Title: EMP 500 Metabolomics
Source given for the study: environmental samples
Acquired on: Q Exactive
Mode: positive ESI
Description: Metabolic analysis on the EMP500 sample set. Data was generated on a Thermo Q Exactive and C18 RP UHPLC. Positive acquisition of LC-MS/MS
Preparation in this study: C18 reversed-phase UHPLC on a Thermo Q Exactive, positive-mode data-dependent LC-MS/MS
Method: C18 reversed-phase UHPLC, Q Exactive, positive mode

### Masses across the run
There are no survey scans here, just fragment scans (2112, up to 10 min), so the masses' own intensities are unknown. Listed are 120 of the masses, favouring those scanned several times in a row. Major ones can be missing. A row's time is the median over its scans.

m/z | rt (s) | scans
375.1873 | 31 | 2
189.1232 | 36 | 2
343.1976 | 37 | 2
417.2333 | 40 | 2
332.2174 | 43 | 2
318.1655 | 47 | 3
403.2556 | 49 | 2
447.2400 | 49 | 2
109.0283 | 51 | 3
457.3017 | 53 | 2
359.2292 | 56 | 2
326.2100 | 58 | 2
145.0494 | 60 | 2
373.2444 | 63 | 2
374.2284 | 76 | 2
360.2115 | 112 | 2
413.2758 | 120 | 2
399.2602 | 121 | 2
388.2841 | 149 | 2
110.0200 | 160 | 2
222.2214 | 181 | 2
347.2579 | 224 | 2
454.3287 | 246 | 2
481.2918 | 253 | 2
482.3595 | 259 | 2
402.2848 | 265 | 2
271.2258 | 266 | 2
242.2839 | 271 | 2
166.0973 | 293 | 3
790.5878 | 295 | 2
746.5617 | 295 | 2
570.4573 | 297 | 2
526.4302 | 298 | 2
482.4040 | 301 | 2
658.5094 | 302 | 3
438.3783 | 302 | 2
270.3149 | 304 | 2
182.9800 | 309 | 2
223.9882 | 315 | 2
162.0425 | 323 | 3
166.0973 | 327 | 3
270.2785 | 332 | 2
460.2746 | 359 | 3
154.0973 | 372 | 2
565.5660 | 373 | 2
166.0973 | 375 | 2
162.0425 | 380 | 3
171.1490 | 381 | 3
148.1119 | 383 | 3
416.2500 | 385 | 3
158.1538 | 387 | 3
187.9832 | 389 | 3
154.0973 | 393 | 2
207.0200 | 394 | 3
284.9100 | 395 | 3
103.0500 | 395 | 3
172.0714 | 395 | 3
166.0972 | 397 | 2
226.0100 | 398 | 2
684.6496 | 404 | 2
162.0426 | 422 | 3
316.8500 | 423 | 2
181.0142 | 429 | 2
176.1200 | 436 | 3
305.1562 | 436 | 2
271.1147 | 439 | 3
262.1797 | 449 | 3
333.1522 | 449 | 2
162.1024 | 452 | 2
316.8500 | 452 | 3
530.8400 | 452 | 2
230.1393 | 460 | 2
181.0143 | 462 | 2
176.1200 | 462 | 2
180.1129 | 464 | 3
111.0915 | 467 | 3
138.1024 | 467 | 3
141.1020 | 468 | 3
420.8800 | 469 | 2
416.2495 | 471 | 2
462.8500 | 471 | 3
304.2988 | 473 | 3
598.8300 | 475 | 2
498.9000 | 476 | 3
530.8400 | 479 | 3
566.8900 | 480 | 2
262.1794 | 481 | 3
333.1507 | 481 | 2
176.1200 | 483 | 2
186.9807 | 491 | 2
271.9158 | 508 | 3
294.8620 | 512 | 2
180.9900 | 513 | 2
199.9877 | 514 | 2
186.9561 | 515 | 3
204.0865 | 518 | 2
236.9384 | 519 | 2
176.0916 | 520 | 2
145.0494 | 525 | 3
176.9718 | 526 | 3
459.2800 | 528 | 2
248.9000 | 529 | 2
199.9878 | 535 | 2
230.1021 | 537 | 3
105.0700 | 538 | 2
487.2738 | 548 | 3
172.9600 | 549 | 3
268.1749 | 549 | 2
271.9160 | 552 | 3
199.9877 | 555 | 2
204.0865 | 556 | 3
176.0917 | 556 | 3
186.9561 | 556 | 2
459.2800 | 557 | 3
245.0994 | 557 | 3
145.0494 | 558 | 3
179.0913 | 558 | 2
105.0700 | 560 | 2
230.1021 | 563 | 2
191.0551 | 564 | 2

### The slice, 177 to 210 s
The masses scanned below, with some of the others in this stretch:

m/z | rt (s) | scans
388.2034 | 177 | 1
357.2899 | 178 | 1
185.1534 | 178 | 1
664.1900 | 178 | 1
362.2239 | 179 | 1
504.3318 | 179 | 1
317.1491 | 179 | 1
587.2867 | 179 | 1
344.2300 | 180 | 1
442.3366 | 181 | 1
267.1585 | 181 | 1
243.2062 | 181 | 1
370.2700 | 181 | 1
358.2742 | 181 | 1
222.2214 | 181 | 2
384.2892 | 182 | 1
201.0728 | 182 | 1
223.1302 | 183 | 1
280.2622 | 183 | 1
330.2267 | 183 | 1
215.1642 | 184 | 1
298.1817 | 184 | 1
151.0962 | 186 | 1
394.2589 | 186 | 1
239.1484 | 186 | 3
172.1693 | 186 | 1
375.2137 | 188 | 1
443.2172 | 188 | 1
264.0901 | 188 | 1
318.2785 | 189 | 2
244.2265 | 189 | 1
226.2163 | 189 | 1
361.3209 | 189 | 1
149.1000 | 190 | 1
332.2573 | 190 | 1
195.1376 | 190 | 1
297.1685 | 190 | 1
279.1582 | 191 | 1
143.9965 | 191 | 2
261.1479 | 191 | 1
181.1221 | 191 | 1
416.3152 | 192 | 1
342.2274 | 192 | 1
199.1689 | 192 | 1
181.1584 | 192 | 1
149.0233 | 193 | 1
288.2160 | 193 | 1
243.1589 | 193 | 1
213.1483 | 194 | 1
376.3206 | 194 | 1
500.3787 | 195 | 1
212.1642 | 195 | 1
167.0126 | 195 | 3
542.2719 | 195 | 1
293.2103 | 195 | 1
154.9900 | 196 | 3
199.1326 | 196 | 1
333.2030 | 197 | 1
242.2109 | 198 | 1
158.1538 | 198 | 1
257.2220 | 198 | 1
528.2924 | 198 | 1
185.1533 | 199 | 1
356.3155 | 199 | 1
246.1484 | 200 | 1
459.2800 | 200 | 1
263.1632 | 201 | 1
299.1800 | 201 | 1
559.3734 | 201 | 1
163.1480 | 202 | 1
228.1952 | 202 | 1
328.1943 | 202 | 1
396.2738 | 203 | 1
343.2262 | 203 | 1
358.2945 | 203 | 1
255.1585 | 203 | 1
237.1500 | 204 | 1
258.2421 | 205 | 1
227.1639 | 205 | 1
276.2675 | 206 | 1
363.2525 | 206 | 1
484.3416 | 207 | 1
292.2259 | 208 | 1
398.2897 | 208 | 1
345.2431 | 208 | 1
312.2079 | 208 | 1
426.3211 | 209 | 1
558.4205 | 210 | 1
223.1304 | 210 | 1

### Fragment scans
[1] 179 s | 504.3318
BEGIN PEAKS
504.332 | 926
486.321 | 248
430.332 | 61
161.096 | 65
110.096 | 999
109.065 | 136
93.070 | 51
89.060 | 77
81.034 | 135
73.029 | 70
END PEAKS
The ion is C29H46NO6+. Confidence 1.00.
Peak formulas, by exact mass:
m/z 504.332 C29H46NO6+ (precursor)
m/z 486.321 C29H44NO5+
m/z 430.332 C27H44NO3+
m/z 161.096 C11H13O+
m/z 110.096 C7H12N+
m/z 109.065 C7H9O+
m/z 93.070 C7H9+
m/z 81.034 C5H5O+
m/z 73.029 C3H5O2+

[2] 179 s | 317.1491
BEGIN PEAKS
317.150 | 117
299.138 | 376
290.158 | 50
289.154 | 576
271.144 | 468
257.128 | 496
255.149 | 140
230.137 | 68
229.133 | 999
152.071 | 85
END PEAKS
C17H21N2O4+; most likely C17H20N2O4 as [M+H]+. No structure assigned. Confidence 0.86. Class: Tetrapyrroles and derivatives.
Possible structures for C17H20N2O4 [M+H]+ (probability):
CCC1=C(C)C(=O)NC1=Cc1[nH]c(C=O)c(CCC(=O)O)c1C (in silico): 0.11
CCC1=C(C)C(=Cc2[nH]c(C=O)c(CCC(=O)O)c2C)NC1=O (in silico): 0.05
something else: 0.84
Peak formulas, by exact mass:
m/z 317.150 C17H21N2O4+ (precursor)
m/z 299.138 C17H19N2O3+
m/z 289.154 C16H21N2O3+
m/z 271.144 C16H19N2O2+
m/z 257.128 C15H17N2O2+
m/z 255.149 C16H19N2O+
m/z 229.133 C14H17N2O+
m/z 152.071 C8H10NO2+

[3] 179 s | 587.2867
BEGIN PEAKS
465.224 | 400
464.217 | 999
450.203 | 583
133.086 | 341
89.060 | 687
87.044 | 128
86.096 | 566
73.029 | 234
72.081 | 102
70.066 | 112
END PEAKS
Tentative composition C33H39N4O6+. Confidence 0.70.
Peak formulas, by exact mass:
m/z 465.224 C26H31N3O5+•
m/z 464.217 C26H30N3O5+
m/z 450.203 C25H28N3O5+
m/z 87.044 C4H7O2+
m/z 86.096 C5H12N+
m/z 73.029 C3H5O2+
m/z 72.081 C4H10N+
m/z 70.066 C4H8N+

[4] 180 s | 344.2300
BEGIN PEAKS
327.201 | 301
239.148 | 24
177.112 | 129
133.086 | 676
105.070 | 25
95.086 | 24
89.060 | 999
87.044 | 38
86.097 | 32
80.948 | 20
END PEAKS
Tentative composition C22H31O3+. What was isolated is the M+1 isotope of that ion. Confidence 0.54.

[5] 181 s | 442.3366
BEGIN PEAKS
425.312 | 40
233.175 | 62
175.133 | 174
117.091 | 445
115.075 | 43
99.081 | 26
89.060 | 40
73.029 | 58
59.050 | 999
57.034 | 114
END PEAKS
Likely PPG (7), CC(O)COC(C)COC(C)COC(C)COC(C)COC(C)COC(C)CO (C21H44O8, [M+NH4]+). Confidence 0.86. Class: Organooxygen compounds.
Possible structures for C21H44O8 [M+NH4]+ (probability):
PPG (7), CC(O)COC(C)COC(C)COC(C)COC(C)COC(C)COC(C)CO: 0.86
CC(O)COCC(C)OCC(C)OCC(C)OCC(C)OCC(C)OCC(C)O: 0.03
something else: 0.11
Peak formulas, by exact mass:
m/z 233.175 C12H25O4+
m/z 175.133 C9H19O3+
m/z 117.091 C6H13O2+
m/z 115.075 C6H11O2+
m/z 89.060 C4H9O2+ (piece *COC(C)CO)
m/z 73.029 C3H5O2+
m/z 59.050 C3H7O+
m/z 57.034 C3H5O+

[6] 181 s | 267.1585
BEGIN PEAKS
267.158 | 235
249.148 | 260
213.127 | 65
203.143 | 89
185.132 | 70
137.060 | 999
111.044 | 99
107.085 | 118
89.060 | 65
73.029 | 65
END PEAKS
The ion is C15H23O4+. Confidence 1.00.
Peak formulas, by exact mass:
m/z 267.158 C15H23O4+ (precursor)
m/z 249.148 C15H21O3+
m/z 213.127 C15H17O+
m/z 203.143 C14H19O+
m/z 185.132 C14H17+
m/z 137.060 C8H9O2+
m/z 111.044 C6H7O2+
m/z 107.085 C8H11+
m/z 73.029 C3H5O2+

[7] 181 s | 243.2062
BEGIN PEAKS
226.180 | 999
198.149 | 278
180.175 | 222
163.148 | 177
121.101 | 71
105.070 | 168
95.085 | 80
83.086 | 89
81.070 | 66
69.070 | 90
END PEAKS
C13H27N2O2+; most likely C13H26N2O2 as [M+H]+. No structure assigned. Confidence 0.84. Class: Fatty Acyls.
Possible structures for C13H26N2O2 [M+H]+ (probability):
tridecanediamide, NC(=O)CCCCCCCCCCCC(N)=O: 0.39
something else: 0.61
Peak formulas, by exact mass:
m/z 226.180 C13H24NO2+
m/z 198.149 C11H20NO2+
m/z 180.175 C12H22N+
m/z 163.148 C12H19+
m/z 121.101 C9H13+
m/z 105.070 C8H9+
m/z 95.085 C7H11+
m/z 83.086 C6H11+
m/z 81.070 C6H9+
m/z 69.070 C5H9+

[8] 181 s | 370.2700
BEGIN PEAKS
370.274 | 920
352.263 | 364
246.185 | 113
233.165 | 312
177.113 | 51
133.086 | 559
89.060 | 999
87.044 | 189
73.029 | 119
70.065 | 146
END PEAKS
Tentative composition C22H37NNaO2+. Another ion of the same compound would help confirm this. Confidence 0.62.
Peak formulas, by exact mass:
m/z 370.274 C22H37NNaO2+ (precursor)
m/z 246.185 C16H24NO+
m/z 87.044 C4H7O2+
m/z 73.029 C3H5O2+
m/z 70.065 C4H8N+

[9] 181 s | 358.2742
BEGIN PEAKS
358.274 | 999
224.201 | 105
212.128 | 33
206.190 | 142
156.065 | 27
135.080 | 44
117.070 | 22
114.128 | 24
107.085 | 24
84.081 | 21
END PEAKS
Candidate ion formulas, none certain: C23H36NO2+, score 0.65. Top candidate: [M+H]+ of C23H35NO2. Under C23H36NO2+: fragments: 224.201 C14H26NO+, 206.190 C14H24N+, 135.080 C9H11O+, 117.070 C9H9+, 114.128 C7H16N+, 107.085 C8H11+, 84.081 C5H10N+. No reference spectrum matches.

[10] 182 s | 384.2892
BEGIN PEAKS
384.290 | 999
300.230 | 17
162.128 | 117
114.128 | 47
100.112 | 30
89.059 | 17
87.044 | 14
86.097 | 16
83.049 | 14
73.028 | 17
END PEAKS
Tentative composition C25H38NO2+. Confidence 0.90.
Peak formulas, by exact mass:
m/z 384.290 C25H38NO2+ (precursor)
m/z 162.128 C11H16N+
m/z 114.128 C7H16N+
m/z 100.112 C6H14N+
m/z 87.044 C4H7O2+
m/z 86.097 C5H12N+
m/z 83.049 C5H7O+
m/z 73.028 C3H5O2+

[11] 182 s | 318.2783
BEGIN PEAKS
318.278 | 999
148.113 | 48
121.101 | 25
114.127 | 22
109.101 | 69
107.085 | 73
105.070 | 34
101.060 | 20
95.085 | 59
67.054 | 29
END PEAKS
The ion is C21H36NO+. Confidence 0.97.
Peak formulas, by exact mass:
m/z 318.278 C21H36NO+ (precursor)
m/z 148.113 C10H14N+
m/z 121.101 C9H13+
m/z 114.127 C7H16N+
m/z 109.101 C8H13+
m/z 107.085 C8H11+
m/z 105.070 C8H9+
m/z 95.085 C7H11+
m/z 67.054 C5H7+

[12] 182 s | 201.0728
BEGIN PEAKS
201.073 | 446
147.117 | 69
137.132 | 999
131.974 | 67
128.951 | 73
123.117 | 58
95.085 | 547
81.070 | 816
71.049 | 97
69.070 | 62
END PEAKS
Tentative composition C7H14NaO5+. This spectrum alone may not be enough to confirm it. Confidence 0.73.
Peak formulas, by exact mass:
m/z 201.073 C7H14NaO5+ (precursor)
m/z 81.070 C6H9+
m/z 71.049 C4H7O+
m/z 69.070 C5H9+

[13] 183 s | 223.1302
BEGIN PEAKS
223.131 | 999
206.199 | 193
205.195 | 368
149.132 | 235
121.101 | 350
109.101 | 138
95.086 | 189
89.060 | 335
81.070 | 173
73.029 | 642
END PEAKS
C11H20NaO3+; most likely C11H20O3 as [M+Na]+. No structure assigned. Another ion of the same compound would help confirm this. Confidence 0.82.
Peak formulas, by exact mass:
m/z 223.131 C11H20NaO3+ (precursor)
m/z 149.132 C11H17+
m/z 121.101 C9H13+
m/z 109.101 C8H13+
m/z 95.086 C7H11+
m/z 81.070 C6H9+
m/z 73.029 C3H5O2+

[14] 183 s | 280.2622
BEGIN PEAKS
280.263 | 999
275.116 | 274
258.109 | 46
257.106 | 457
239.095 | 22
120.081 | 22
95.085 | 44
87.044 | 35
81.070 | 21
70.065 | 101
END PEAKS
By mass alone: 95.085 C7H11+, 70.065 C4H8N+. No formula scored well. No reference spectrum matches.

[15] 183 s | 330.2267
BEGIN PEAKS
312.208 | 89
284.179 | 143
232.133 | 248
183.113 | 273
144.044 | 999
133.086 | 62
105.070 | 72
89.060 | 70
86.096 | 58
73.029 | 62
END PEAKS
Tentative composition C17H32NO5+. This scan alone may not settle the call. Confidence 0.86.
Peak formulas, by exact mass:
m/z 232.133 C14H18NO2+
m/z 105.070 C8H9+
m/z 73.029 C3H5O2+

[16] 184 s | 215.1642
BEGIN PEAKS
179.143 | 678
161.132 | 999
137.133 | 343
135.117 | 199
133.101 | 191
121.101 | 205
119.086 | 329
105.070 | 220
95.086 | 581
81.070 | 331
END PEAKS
C12H23O3+; most likely C12H22O3 as [M+H]+. No structure assigned. Confidence 0.85.
Peak formulas, by exact mass:
m/z 179.143 C12H19O+
m/z 161.132 C12H17+
m/z 137.133 C10H17+
m/z 135.117 C10H15+
m/z 133.101 C10H13+
m/z 121.101 C9H13+
m/z 119.086 C9H11+
m/z 105.070 C8H9+
m/z 95.086 C7H11+
m/z 81.070 C6H9+

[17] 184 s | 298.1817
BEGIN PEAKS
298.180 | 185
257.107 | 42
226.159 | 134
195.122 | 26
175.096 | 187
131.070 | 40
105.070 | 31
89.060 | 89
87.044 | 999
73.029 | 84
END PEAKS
By mass alone: 89.060 C4H9O2+, 87.044 C4H7O2+, 73.029 C3H5O2+. No formula scored well. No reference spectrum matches.

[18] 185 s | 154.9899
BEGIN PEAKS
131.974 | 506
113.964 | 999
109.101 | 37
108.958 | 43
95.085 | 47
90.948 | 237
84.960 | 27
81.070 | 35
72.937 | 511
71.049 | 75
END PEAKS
Reads as inorganic or metal-containing ion. Confidence 0.80.

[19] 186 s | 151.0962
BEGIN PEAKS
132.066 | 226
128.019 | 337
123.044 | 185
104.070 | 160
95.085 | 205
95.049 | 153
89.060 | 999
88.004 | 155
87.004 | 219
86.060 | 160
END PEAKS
Tentatively Triethylene glycol, OCCOCCOCCO (C6H14O4, [M+H]+). Some main peaks are unassigned, so the spectrum may be mixed.

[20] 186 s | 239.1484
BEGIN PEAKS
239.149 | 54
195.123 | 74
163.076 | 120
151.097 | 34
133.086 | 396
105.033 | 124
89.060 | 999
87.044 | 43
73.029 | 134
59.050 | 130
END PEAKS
Tentatively pentaethylene glycol, OCCOCCOCCOCCOCCO (C10H22O6, [M+H]+). Confidence 0.66. Class: Organooxygen compounds.
Possible structures for C10H22O6 [M+H]+ (probability):
pentaethylene glycol, OCCOCCOCCOCCOCCO: 0.66
something else: 0.34
Peak formulas, by exact mass:
m/z 239.149 C10H23O6+ (precursor)
m/z 195.123 C8H19O5+
m/z 133.086 C6H13O3+
m/z 105.033 C7H5O+
m/z 89.060 C4H9O2+
m/z 87.044 C4H7O2+
m/z 73.029 C3H5O2+
m/z 59.050 C3H7O+

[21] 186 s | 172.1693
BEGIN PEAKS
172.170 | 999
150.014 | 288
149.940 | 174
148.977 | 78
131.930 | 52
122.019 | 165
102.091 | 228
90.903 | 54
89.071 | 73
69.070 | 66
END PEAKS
C10H22NO+; most likely C10H21NO as [M+H]+. No structure assigned.

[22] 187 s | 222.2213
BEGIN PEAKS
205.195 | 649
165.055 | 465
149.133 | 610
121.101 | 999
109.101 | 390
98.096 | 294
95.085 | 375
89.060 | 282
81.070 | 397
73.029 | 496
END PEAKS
C15H28N+; most likely C15H27N as [M+H]+. No structure assigned. Confidence 0.81.
Peak formulas, by exact mass:
m/z 205.195 C15H25+
m/z 149.133 C11H17+
m/z 121.101 C9H13+
m/z 109.101 C8H13+
m/z 98.096 C6H12N+
m/z 95.085 C7H11+
m/z 81.070 C6H9+

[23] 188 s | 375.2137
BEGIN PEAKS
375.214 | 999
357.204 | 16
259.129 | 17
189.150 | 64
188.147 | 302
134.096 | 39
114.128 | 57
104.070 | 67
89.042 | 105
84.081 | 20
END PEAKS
Tentative composition C20H32NaO5+. This scan alone may not settle the call.

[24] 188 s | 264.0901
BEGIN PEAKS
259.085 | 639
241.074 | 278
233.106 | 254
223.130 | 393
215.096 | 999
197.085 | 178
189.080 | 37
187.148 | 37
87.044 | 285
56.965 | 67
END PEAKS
Reads as metal adduct ion. Confidence 0.76.

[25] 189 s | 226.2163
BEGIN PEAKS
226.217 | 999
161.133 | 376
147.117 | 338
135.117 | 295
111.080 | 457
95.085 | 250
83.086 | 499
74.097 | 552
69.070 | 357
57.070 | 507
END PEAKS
Tentative composition C14H28NO+. Confidence 0.90.
Peak formulas, by exact mass:
m/z 226.217 C14H28NO+ (precursor)
m/z 111.080 C7H11O+
m/z 95.085 C7H11+
m/z 83.086 C6H11+
m/z 74.097 C4H12N+
m/z 69.070 C5H9+
m/z 57.070 C4H9+

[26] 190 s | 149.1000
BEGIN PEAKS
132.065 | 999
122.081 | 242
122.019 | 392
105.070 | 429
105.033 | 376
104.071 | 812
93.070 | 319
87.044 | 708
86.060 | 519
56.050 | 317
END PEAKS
No formula scored well. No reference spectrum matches.

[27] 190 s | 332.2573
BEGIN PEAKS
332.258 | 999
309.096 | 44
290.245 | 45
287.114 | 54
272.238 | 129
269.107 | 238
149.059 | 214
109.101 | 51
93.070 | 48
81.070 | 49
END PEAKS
Tentative composition C21H34NO2+. Confidence 0.76.
Peak formulas, by exact mass:
m/z 332.258 C21H34NO2+ (precursor)
m/z 272.238 C19H30N+
m/z 149.059 C9H9O2+
m/z 109.101 C8H13+
m/z 93.070 C7H9+
m/z 81.070 C6H9+

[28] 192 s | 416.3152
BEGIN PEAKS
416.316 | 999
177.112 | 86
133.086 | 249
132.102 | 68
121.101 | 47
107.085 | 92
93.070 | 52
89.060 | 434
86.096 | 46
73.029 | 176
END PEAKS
Tentative composition C26H42NO3+. Confidence 0.63.
Peak formulas, by exact mass:
m/z 416.316 C26H42NO3+ (precursor)
m/z 132.102 C6H14NO2+
m/z 121.101 C9H13+
m/z 107.085 C8H11+
m/z 93.070 C7H9+
m/z 86.096 C5H12N+
m/z 73.029 C3H5O2+

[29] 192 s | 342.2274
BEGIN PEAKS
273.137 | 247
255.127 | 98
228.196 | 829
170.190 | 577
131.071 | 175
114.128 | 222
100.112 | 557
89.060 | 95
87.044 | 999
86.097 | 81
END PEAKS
Tentative composition C18H32NO5+. This scan alone may not settle the call. Confidence 0.87.
Peak formulas, by exact mass:
m/z 228.196 C13H26NO2+
m/z 170.190 C11H24N+
m/z 131.071 C6H11O3+
m/z 87.044 C4H7O2+

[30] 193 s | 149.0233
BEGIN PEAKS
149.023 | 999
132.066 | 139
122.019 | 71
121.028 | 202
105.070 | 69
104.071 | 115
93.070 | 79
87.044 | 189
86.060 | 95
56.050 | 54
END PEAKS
Tentative composition C8H5O3+.

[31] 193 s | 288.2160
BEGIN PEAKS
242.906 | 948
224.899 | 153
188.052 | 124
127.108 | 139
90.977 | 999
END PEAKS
Tentative composition C15H30NO4+. This scan alone may not settle the call. Some main peaks are unassigned, so the spectrum may be mixed.

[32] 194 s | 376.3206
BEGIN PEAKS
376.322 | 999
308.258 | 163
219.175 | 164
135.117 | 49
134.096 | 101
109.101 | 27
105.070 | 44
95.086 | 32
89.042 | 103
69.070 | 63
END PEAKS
Tentative composition C24H42NO2+. Confidence 0.65.
Peak formulas, by exact mass:
m/z 376.322 C24H42NO2+ (precursor)
m/z 308.258 C19H34NO2+
m/z 219.175 C15H23O+
m/z 135.117 C10H15+
m/z 134.096 C9H12N+
m/z 109.101 C8H13+
m/z 105.070 C8H9+
m/z 95.086 C7H11+
m/z 69.070 C5H9+

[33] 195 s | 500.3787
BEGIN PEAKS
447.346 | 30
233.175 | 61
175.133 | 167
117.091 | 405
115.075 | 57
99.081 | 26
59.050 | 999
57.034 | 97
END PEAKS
Likely PPG (8), CC(O)COC(C)COC(C)COC(C)COC(C)COC(C)COC(C)COC(C)CO (C24H50O9, [M+NH4]+). Confidence 0.72.
Possible structures for C24H50O9 [M+NH4]+ (probability):
PPG (8), CC(O)COC(C)COC(C)COC(C)COC(C)COC(C)COC(C)COC(C)CO: 0.72
CC(O)COC(C)COC(C)COC(C)COCC(C)OCC(C)OCC(C)OCC(C)O: 0.06
something else: 0.22
Peak formulas, by exact mass:
m/z 233.175 C12H25O4+
m/z 175.133 C9H19O3+
m/z 117.091 C6H13O2+
m/z 115.075 C6H11O2+
m/z 59.050 C3H7O+
m/z 57.034 C3H5O+

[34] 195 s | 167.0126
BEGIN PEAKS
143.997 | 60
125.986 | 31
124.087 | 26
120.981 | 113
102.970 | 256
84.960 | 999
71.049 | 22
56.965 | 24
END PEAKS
Reads as inorganic or metal-containing ion. Confidence 0.80.

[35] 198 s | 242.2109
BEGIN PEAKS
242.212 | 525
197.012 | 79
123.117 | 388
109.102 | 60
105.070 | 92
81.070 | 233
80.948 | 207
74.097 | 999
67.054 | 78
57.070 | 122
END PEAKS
C14H28NO2+; most likely C14H27NO2 as [M+H]+. No structure assigned. Confidence 0.87.
Peak formulas, by exact mass:
m/z 242.212 C14H28NO2+ (precursor)
m/z 123.117 C9H15+
m/z 109.102 C8H13+
m/z 105.070 C8H9+
m/z 81.070 C6H9+
m/z 74.097 C4H12N+
m/z 67.054 C5H7+
m/z 57.070 C4H9+

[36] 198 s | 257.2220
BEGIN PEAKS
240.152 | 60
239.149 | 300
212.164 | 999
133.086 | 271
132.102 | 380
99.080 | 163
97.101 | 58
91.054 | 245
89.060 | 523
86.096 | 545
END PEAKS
Tentative composition C14H29N2O2+. Another ion of the same compound would help confirm this. Confidence 0.82.
Peak formulas, by exact mass:
m/z 212.164 C12H22NO2+
m/z 132.102 C6H14NO2+
m/z 99.080 C6H11O+
m/z 97.101 C7H13+
m/z 91.054 C7H7+
m/z 86.096 C5H12N+

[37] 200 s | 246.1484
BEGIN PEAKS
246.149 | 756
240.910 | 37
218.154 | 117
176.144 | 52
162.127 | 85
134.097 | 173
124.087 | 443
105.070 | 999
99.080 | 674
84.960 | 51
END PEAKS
Tentative composition C15H20NO2+. Another ion of the same compound would help confirm this. Confidence 0.76.
Peak formulas, by exact mass:
m/z 246.149 C15H20NO2+ (precursor)
m/z 218.154 C14H20NO+
m/z 176.144 C12H18N+
m/z 162.127 C11H16N+
m/z 134.097 C9H12N+
m/z 105.070 C8H9+
m/z 99.080 C6H11O+

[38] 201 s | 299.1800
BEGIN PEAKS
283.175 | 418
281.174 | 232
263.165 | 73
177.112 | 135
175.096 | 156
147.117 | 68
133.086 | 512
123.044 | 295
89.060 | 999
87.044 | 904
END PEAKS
By mass alone: 147.117 C11H15+, 133.086 C6H13O3+, 89.060 C4H9O2+, 87.044 C4H7O2+. No formula scored well. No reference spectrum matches.

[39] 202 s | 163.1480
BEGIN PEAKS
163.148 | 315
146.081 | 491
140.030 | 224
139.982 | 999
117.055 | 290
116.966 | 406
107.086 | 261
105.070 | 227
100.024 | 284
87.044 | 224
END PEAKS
Tentative composition C12H19+. This scan alone may not settle the call. Some main peaks are unassigned, so the spectrum may be mixed.

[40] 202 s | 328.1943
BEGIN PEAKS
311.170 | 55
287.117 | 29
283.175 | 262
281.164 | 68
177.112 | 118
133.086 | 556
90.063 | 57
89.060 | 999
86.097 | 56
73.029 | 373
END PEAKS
Likely O=COCCOCCOCCOCCOCCOCCO (C13H26O8, [M+NH4]+). Confidence 0.74.
Possible structures for C13H26O8 [M+NH4]+ (probability):
O=COCCOCCOCCOCCOCCOCCO: 0.74
something else: 0.26
Peak formulas, by exact mass:
m/z 311.170 C13H27O8+
m/z 283.175 C12H27O7+
m/z 177.112 C8H17O4+ (piece *CCOCCOCCOCCO)
m/z 133.086 C6H13O3+ (piece *CCOCCOCCO)
m/z 89.060 C4H9O2+ (piece *CCOCCO)
m/z 73.029 C3H5O2+

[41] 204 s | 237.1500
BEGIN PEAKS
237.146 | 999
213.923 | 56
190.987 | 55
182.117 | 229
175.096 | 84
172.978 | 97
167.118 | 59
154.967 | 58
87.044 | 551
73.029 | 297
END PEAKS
By mass alone: 87.044 C4H7O2+, 73.029 C3H5O2+. No formula scored well. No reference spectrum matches.

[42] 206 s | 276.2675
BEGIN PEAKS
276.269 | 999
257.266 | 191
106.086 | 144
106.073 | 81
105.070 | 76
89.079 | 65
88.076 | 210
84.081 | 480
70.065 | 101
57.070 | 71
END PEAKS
Tentative composition C19H34N+. Confidence 0.61.
Peak formulas, by exact mass:
m/z 276.269 C19H34N+ (precursor)
m/z 105.070 C8H9+
m/z 84.081 C5H10N+
m/z 70.065 C4H8N+
m/z 57.070 C4H9+

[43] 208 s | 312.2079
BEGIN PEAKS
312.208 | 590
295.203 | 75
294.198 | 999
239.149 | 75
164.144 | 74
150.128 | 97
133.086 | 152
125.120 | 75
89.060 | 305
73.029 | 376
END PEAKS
Losses from the precursor: H2O to 294.198. By mass alone: 164.144 C11H18N+, 150.128 C10H16N+, 89.060 C4H9O2+, 73.029 C3H5O2+. No formula scored well. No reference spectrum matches.

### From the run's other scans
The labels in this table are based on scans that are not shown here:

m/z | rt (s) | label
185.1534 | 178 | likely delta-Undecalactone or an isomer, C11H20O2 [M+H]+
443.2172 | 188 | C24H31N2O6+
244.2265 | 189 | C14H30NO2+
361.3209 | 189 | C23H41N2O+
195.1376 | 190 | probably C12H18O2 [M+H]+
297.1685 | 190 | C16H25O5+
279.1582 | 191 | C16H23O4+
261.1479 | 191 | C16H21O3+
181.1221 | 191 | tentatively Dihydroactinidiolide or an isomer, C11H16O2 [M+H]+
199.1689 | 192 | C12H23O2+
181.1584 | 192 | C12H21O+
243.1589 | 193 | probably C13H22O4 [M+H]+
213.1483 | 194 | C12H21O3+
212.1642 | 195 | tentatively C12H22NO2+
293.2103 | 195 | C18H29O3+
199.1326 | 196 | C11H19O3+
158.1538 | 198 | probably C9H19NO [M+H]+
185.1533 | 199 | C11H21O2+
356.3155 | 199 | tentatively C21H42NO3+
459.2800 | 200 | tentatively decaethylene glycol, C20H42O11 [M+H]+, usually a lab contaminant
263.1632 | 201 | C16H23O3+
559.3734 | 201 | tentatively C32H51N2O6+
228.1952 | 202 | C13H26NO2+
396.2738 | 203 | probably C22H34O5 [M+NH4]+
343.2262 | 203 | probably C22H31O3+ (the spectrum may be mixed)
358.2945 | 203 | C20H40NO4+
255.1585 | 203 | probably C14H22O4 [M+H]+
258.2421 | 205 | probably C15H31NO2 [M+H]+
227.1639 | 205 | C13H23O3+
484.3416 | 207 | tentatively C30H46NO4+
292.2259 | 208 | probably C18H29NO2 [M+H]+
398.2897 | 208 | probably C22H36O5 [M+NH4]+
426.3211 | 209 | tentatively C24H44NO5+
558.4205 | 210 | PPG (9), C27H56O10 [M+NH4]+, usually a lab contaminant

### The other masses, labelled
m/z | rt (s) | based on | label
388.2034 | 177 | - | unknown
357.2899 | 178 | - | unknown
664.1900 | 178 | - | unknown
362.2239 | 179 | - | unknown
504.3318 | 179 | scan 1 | C29H46NO6+
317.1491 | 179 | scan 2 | probably C17H20N2O4 [M+H]+
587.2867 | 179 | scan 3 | tentatively C33H39N4O6+
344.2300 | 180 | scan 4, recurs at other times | perhaps an isotope peak of C22H31O3+ (perhaps background, or a peak's tail)
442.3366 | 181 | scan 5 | likely PPG (7), C21H44O8 [M+NH4]+, usually a lab contaminant
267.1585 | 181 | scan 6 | C15H23O4+
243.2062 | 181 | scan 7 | probably C13H26N2O2 [M+H]+
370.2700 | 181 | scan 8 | tentatively C22H37NNaO2+
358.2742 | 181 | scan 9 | unknown
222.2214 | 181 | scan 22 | probably C15H27N [M+H]+
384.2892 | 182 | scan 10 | tentatively C25H38NO2+
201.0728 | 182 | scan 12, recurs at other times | tentatively C7H14NaO5+ (perhaps background, or a peak's tail)
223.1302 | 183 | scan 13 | probably C11H20O3 [M+Na]+
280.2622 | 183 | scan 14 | unknown
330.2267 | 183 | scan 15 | tentatively C17H32NO5+
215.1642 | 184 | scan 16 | probably C12H22O3 [M+H]+
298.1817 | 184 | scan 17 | unknown
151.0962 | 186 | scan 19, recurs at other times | tentatively Triethylene glycol, C6H14O4 [M+H]+ (the spectrum may be mixed), usually a lab contaminant (perhaps background, or a peak's tail)
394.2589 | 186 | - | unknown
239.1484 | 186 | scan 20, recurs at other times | tentatively pentaethylene glycol, C10H22O6 [M+H]+, usually a lab contaminant (perhaps background, or a peak's tail)
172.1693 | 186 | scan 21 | probably C10H21NO [M+H]+
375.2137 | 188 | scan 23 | tentatively C20H32NaO5+
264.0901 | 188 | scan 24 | probably a metal adduct ion
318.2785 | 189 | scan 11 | C21H36NO+
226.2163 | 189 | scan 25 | tentatively C14H28NO+
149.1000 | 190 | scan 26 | unknown
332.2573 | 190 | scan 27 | tentatively C21H34NO2+
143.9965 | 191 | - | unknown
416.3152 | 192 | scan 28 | tentatively C26H42NO3+
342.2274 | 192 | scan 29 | tentatively C18H32NO5+
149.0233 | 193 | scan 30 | tentatively C8H5O3+
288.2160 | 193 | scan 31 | tentatively C15H30NO4+ (the spectrum may be mixed)
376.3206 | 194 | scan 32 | tentatively C24H42NO2+
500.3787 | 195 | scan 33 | likely PPG (8), C24H50O9 [M+NH4]+, usually a lab contaminant
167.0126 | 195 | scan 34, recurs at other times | probably an inorganic or metal-containing ion (perhaps background, or a peak's tail)
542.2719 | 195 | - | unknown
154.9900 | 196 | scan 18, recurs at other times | probably an inorganic or metal-containing ion (perhaps background, or a peak's tail)
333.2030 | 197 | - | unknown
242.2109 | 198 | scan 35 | probably C14H27NO2 [M+H]+
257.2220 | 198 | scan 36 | tentatively C14H29N2O2+
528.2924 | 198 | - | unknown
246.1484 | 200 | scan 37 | tentatively C15H20NO2+
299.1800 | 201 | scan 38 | unknown
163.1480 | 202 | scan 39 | tentatively C12H19+ (the spectrum may be mixed)
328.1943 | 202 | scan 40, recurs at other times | likely O=COCCOCCOCCOCCOCCOCCO, C13H26O8 [M+NH4]+, usually a lab contaminant (perhaps background, or a peak's tail)
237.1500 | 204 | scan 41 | unknown
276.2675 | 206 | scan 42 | tentatively C19H34N+
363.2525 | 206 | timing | probably [M+H-H2O]+ of the molecule that gives 398.2897 (C22H36O5)
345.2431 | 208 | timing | probably [M+H-2H2O]+ of the molecule that gives 398.2897 (C22H36O5)
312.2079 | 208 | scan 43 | unknown
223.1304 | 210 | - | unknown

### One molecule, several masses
- At 208 s, 3 masses probably come from one molecule, C22H36O5: 398.2897 [M+NH4]+, 363.2525 [M+H-H2O]+ and 345.2431 [M+H-2H2O]+.